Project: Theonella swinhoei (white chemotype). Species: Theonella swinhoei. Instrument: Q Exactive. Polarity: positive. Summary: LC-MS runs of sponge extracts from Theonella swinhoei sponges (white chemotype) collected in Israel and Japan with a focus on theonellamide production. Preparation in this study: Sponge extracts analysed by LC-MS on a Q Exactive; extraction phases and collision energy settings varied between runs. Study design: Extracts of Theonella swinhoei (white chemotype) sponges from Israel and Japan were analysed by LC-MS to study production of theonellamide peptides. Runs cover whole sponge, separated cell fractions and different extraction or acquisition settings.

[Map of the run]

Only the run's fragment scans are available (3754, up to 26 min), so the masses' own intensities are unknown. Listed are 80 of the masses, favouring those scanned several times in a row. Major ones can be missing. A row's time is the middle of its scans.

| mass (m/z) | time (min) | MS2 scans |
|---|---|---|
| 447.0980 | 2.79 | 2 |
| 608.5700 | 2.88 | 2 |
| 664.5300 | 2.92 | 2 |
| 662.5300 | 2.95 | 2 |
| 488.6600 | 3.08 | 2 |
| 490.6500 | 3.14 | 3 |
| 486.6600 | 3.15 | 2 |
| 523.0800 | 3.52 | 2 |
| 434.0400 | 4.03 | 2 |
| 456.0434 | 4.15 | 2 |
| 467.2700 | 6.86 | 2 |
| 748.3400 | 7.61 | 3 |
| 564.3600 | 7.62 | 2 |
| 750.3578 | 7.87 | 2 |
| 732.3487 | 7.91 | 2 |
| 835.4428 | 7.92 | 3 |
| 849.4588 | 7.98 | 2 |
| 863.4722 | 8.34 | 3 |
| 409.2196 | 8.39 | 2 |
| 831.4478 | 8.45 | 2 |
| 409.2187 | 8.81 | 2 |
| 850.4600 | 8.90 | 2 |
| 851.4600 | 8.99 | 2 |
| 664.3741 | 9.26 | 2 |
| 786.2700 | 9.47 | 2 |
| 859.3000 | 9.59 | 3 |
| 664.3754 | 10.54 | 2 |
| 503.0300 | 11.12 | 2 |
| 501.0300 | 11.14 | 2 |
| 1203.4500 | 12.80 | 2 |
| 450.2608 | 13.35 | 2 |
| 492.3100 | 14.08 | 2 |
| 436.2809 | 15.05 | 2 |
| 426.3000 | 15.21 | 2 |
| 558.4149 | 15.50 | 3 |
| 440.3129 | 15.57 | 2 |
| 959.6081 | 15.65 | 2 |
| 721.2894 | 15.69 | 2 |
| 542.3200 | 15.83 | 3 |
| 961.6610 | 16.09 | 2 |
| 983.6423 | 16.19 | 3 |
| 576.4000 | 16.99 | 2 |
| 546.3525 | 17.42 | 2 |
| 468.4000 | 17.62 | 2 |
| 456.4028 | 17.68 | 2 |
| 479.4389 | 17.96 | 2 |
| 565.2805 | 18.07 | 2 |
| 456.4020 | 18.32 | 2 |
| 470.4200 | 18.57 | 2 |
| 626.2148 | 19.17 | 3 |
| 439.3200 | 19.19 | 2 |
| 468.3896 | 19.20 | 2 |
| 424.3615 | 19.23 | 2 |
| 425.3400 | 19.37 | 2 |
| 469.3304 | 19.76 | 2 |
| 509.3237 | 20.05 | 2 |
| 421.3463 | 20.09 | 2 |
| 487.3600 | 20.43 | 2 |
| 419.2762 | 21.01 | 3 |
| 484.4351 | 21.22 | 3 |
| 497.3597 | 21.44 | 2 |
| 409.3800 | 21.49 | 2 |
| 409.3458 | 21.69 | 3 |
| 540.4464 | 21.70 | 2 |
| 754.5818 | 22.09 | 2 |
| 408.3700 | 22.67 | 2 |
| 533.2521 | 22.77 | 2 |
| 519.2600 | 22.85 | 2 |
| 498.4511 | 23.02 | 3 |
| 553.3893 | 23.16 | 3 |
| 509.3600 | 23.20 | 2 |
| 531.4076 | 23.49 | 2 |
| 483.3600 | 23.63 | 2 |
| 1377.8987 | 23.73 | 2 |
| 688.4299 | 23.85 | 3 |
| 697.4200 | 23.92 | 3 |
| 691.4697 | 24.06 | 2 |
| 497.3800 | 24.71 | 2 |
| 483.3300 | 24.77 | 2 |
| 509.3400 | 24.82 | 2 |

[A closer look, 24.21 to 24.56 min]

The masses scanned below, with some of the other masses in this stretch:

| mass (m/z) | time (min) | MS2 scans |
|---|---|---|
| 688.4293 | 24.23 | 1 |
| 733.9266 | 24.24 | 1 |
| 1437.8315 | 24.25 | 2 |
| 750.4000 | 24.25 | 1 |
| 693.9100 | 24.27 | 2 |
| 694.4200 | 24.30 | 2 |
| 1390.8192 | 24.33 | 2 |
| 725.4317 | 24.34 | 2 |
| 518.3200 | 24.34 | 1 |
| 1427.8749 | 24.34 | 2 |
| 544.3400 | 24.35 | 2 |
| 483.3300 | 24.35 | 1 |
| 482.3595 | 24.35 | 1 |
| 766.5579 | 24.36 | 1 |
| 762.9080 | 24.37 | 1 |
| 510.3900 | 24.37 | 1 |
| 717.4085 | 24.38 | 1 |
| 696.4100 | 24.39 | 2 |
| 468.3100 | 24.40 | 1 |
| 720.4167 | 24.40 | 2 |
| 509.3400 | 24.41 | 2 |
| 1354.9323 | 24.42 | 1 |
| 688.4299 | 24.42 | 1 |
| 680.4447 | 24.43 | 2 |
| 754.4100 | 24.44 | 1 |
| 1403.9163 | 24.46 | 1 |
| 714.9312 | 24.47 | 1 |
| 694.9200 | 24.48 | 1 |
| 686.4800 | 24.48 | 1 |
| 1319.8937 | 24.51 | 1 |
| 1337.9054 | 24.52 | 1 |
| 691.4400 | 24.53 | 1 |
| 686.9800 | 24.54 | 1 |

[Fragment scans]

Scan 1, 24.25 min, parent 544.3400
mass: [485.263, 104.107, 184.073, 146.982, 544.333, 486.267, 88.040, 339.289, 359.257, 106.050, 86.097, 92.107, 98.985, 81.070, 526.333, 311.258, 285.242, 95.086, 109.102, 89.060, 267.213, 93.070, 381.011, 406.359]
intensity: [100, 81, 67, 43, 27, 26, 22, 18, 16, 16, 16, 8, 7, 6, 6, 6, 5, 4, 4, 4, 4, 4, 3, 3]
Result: Small ions: 106.050 C3H8NO3+, 104.107 C5H14NO+, 88.040 C3H6NO2+, 86.097 C5H12N+, 81.070 C6H9+. Possible markers: 104.107 (choline). No confident formula. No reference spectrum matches.

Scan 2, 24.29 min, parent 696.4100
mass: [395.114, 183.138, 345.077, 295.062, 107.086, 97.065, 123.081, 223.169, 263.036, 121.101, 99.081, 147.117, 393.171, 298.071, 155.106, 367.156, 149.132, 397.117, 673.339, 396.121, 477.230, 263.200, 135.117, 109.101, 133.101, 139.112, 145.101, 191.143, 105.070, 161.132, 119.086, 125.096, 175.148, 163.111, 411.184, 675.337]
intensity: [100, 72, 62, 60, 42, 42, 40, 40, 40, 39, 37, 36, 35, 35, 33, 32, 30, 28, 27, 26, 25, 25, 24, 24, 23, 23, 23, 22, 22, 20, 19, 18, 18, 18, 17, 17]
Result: Small ions: 149.132 C11H17+, 147.117 C11H15+, 145.101 C11H13+, 135.117 C10H15+, 133.101 C10H13+, 125.096 C8H13O+, 123.081 C8H11O+, 121.101 C9H13+, 119.086 C9H11+, 109.101 C8H13+, 107.086 C8H11+, 105.070 C8H9+, 99.081 C6H11O+, 97.065 C6H9O+. No confident formula. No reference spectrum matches.

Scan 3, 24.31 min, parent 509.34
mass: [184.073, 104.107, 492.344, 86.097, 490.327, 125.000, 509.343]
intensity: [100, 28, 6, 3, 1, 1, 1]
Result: Small ions: 104.107 C5H14NO+. Possible markers: 104.107 (choline). No confident formula. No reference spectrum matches.

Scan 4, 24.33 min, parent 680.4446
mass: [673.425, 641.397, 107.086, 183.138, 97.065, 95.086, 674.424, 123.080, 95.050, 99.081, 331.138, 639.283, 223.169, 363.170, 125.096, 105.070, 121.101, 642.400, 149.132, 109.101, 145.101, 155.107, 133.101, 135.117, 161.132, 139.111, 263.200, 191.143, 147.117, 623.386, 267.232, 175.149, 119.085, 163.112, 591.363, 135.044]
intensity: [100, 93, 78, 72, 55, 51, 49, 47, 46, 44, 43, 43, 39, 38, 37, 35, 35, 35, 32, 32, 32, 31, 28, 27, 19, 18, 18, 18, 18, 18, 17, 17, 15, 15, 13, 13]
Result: Small ions: 161.132 C12H17+, 149.132 C11H17+, 147.117 C11H15+, 135.117 C10H15+, 123.080 C8H11O+, 121.101 C9H13+, 119.085 C9H11+, 109.101 C8H13+, 107.086 C8H11+, 105.070 C8H9+, 99.081 C6H11O+, 97.065 C6H9O+, 95.086 C7H11+, 95.050 C6H7O+. No confident formula. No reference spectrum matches.

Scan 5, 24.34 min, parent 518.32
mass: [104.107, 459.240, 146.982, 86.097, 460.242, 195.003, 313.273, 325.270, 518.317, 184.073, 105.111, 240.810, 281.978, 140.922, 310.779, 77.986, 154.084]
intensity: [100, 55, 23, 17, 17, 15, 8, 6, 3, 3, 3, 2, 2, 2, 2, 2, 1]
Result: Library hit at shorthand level: LPC 16:0 | C24H50NO7P | [M+Na]+.
Peak assignments:
  518.317 C24H50NNaO7P+ precursor
  146.982 C2H5NaO4P+
  104.107 C5H14NO+
  86.097 C5H12N+

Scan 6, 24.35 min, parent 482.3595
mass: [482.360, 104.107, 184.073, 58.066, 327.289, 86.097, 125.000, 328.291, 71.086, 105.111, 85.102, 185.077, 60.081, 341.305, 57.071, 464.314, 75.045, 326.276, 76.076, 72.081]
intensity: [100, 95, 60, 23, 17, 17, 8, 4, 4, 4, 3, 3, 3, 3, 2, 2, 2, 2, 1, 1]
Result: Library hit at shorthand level: LPC O-16:0 | C24H52NO6P | [M+H]+.
Peak assignments:
  482.360 C24H53NO6P+ precursor
  184.073 C5H15NO4P+
  125.000 C2H6O4P+
  104.107 C5H14NO+
  86.097 C5H12N+
  85.102 C6H13+
  75.045 C3H7O2+
  71.086 C5H11+
  60.081 C3H10N+
  57.071 C4H9+

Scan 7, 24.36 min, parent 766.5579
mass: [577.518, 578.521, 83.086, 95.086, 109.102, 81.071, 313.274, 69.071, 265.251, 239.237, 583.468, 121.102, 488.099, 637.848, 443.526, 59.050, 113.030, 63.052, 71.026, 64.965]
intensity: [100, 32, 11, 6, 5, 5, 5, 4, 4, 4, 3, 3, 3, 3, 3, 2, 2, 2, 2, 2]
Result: Level 3: PG 34:1 | C40H77O10P | [M+NH4]+.
Peak assignments:
  313.274 C19H37O3+
  109.102 C8H13+
  95.086 C7H11+
  83.086 C6H11+
  81.071 C6H9+
  69.071 C5H9+

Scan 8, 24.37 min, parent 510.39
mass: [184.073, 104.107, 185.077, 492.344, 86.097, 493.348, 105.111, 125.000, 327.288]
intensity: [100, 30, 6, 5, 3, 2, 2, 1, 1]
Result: Small ions: 104.107 C5H14NO+. Possible markers: 104.107 (choline). No confident formula. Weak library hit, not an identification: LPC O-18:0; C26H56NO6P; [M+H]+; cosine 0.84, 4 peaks.

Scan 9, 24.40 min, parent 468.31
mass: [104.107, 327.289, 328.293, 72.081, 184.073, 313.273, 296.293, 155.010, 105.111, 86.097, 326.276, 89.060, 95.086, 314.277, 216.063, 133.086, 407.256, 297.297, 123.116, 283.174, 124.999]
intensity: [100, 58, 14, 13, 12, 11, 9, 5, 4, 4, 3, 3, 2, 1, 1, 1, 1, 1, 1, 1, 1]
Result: Precursor ion composition C22H47NO7P+; no structure assigned.
Peak assignments:
  155.010 C3H8O5P+
  104.107 C5H14NO+
  72.081 C4H10N+

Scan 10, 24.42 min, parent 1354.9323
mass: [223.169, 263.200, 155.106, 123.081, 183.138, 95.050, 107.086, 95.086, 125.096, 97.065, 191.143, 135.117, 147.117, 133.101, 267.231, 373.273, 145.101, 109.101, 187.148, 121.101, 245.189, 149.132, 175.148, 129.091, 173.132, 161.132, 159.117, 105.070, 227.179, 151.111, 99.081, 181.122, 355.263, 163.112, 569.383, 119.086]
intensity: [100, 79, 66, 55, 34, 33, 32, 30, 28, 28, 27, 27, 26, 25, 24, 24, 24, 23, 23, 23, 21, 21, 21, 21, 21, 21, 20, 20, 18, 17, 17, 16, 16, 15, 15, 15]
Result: Small ions: 173.132 C13H17+, 161.132 C12H17+, 159.117 C12H15+, 147.117 C11H15+, 145.101 C11H13+, 133.101 C10H13+, 129.091 C7H13O2+, 125.096 C8H13O+, 123.081 C8H11O+, 121.101 C9H13+, 119.086 C9H11+, 109.101 C8H13+, 107.086 C8H11+, 105.070 C8H9+, 99.081 C6H11O+, 97.065 C6H9O+, 95.086 C7H11+, 95.050 C6H7O+. No confident formula. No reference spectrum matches.

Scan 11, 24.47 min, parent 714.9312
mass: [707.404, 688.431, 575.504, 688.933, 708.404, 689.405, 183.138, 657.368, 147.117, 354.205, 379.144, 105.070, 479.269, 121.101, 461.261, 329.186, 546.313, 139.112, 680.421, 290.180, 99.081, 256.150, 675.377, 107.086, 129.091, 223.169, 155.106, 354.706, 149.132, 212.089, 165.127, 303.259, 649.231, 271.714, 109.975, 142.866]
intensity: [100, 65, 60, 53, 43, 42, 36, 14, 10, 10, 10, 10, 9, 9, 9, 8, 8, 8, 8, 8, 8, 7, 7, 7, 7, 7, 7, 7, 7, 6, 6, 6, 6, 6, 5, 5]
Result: Small ions: 147.117 C11H15+, 121.101 C9H13+, 107.086 C8H11+, 105.070 C8H9+, 99.081 C6H11O+. No confident formula. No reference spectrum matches.

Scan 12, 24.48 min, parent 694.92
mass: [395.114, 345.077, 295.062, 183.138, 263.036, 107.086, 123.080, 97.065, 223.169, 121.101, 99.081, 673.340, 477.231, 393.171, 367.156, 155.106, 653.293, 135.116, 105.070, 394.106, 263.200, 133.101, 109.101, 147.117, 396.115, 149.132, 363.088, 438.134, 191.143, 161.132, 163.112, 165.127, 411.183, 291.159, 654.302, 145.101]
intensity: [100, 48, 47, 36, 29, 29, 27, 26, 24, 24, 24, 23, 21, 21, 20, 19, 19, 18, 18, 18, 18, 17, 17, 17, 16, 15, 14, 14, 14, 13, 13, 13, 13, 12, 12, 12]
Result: Small ions: 163.112 C11H15O+, 147.117 C11H15+, 133.101 C10H13+, 121.101 C9H13+, 109.101 C8H13+, 107.086 C8H11+, 105.070 C8H9+, 99.081 C6H11O+, 97.065 C6H9O+. No confident formula. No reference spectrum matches.

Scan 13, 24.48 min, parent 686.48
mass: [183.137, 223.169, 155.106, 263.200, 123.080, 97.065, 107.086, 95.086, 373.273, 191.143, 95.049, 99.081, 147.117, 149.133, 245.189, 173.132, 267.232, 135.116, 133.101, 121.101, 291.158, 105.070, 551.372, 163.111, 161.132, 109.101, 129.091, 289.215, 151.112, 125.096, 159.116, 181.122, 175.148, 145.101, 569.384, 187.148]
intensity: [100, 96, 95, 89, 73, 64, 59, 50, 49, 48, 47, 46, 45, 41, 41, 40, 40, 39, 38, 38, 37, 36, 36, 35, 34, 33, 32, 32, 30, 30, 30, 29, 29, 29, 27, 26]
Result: Small ions: 149.133 C11H17+, 147.117 C11H15+, 133.101 C10H13+, 121.101 C9H13+, 109.101 C8H13+, 107.086 C8H11+, 105.070 C8H9+, 99.081 C6H11O+, 97.065 C6H9O+, 95.086 C7H11+, 95.049 C6H7O+. No confident formula. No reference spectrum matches.

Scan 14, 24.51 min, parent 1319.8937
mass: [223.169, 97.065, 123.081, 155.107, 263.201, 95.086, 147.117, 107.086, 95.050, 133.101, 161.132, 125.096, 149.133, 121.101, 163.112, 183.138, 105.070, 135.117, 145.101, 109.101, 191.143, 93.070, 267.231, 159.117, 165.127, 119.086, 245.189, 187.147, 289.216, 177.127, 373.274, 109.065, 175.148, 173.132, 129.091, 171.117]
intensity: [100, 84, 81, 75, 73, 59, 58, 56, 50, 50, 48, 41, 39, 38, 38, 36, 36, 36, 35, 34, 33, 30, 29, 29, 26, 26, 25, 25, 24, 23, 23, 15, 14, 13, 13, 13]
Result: Small ions: 171.117 C13H15+, 159.117 C12H15+, 149.133 C11H17+, 145.101 C11H13+, 135.117 C10H15+, 133.101 C10H13+, 129.091 C7H13O2+, 123.081 C8H11O+, 121.101 C9H13+, 119.086 C9H11+, 109.101 C8H13+, 109.065 C7H9O+, 107.086 C8H11+, 105.070 C8H9+, 97.065 C6H9O+, 95.086 C7H11+, 95.050 C6H7O+, 93.070 C7H9+. No confident formula. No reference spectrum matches.

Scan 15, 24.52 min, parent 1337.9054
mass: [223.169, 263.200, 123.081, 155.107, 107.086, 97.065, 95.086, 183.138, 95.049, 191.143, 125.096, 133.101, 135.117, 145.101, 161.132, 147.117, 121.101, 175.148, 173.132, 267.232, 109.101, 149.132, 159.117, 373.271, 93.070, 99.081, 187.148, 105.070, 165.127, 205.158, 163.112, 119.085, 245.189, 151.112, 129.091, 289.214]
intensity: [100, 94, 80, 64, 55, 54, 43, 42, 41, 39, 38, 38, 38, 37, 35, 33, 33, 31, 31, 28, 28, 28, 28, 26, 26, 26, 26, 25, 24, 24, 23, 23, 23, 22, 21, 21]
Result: Small ions: 151.112 C10H15O+, 149.132 C11H17+, 147.117 C11H15+, 145.101 C11H13+, 135.117 C10H15+, 133.101 C10H13+, 129.091 C7H13O2+, 123.081 C8H11O+, 121.101 C9H13+, 119.085 C9H11+, 109.101 C8H13+, 107.086 C8H11+, 105.070 C8H9+, 99.081 C6H11O+, 97.065 C6H9O+, 95.086 C7H11+, 95.049 C6H7O+, 93.070 C7H9+. No confident formula. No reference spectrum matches.

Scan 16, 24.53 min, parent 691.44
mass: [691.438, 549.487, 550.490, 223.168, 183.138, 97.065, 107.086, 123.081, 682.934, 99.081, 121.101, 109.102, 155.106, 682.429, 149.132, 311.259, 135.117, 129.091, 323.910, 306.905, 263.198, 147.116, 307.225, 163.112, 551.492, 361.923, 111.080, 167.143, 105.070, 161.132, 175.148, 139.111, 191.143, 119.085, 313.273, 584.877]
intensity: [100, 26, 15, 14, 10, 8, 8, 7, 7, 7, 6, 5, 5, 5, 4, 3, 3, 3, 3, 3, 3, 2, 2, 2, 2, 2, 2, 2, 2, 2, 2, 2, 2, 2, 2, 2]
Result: Small ions: 135.117 C10H15+, 123.081 C8H11O+, 121.101 C9H13+, 119.085 C9H11+, 111.080 C7H11O+, 109.102 C8H13+, 107.086 C8H11+, 105.070 C8H9+, 99.081 C6H11O+, 97.065 C6H9O+. No confident formula. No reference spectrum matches.

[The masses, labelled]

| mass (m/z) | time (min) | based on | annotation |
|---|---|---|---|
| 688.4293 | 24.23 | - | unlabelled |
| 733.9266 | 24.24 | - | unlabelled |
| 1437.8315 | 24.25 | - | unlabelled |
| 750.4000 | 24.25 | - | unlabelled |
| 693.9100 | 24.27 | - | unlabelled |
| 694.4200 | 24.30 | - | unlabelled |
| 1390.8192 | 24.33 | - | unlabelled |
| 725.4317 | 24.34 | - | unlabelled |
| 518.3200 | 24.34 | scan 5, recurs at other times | putatively LPC 16:0, C24H50NO7P [M+Na]+ (perhaps background, or a peak's tail) |
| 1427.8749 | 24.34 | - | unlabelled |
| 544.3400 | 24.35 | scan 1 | unlabelled |
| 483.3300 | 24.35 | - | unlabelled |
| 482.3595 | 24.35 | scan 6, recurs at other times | putatively LPC O-16:0, C24H52NO6P [M+H]+ (perhaps background, or a peak's tail) |
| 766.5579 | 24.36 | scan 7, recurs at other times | PG 34:1 or its isomer BMP, C40H77O10P [M+NH4]+ (perhaps background, or a peak's tail) |
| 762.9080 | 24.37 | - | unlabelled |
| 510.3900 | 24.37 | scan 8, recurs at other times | unlabelled (perhaps background, or a peak's tail) |
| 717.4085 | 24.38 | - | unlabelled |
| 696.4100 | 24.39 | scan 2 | unlabelled |
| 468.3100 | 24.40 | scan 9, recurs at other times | C22H47NO7P+ (perhaps background, or a peak's tail) |
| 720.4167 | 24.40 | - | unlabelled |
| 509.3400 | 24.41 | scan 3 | unlabelled |
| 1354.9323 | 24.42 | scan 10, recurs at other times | unlabelled (perhaps background, or a peak's tail) |
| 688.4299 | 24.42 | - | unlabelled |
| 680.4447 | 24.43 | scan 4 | unlabelled |
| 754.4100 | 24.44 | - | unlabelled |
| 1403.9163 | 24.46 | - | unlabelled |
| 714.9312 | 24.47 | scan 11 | unlabelled |
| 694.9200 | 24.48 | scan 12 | unlabelled |
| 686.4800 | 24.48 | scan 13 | unlabelled |
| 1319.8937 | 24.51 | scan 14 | unlabelled |
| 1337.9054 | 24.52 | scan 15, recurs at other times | unlabelled (perhaps background, or a peak's tail) |
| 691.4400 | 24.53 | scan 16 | unlabelled |
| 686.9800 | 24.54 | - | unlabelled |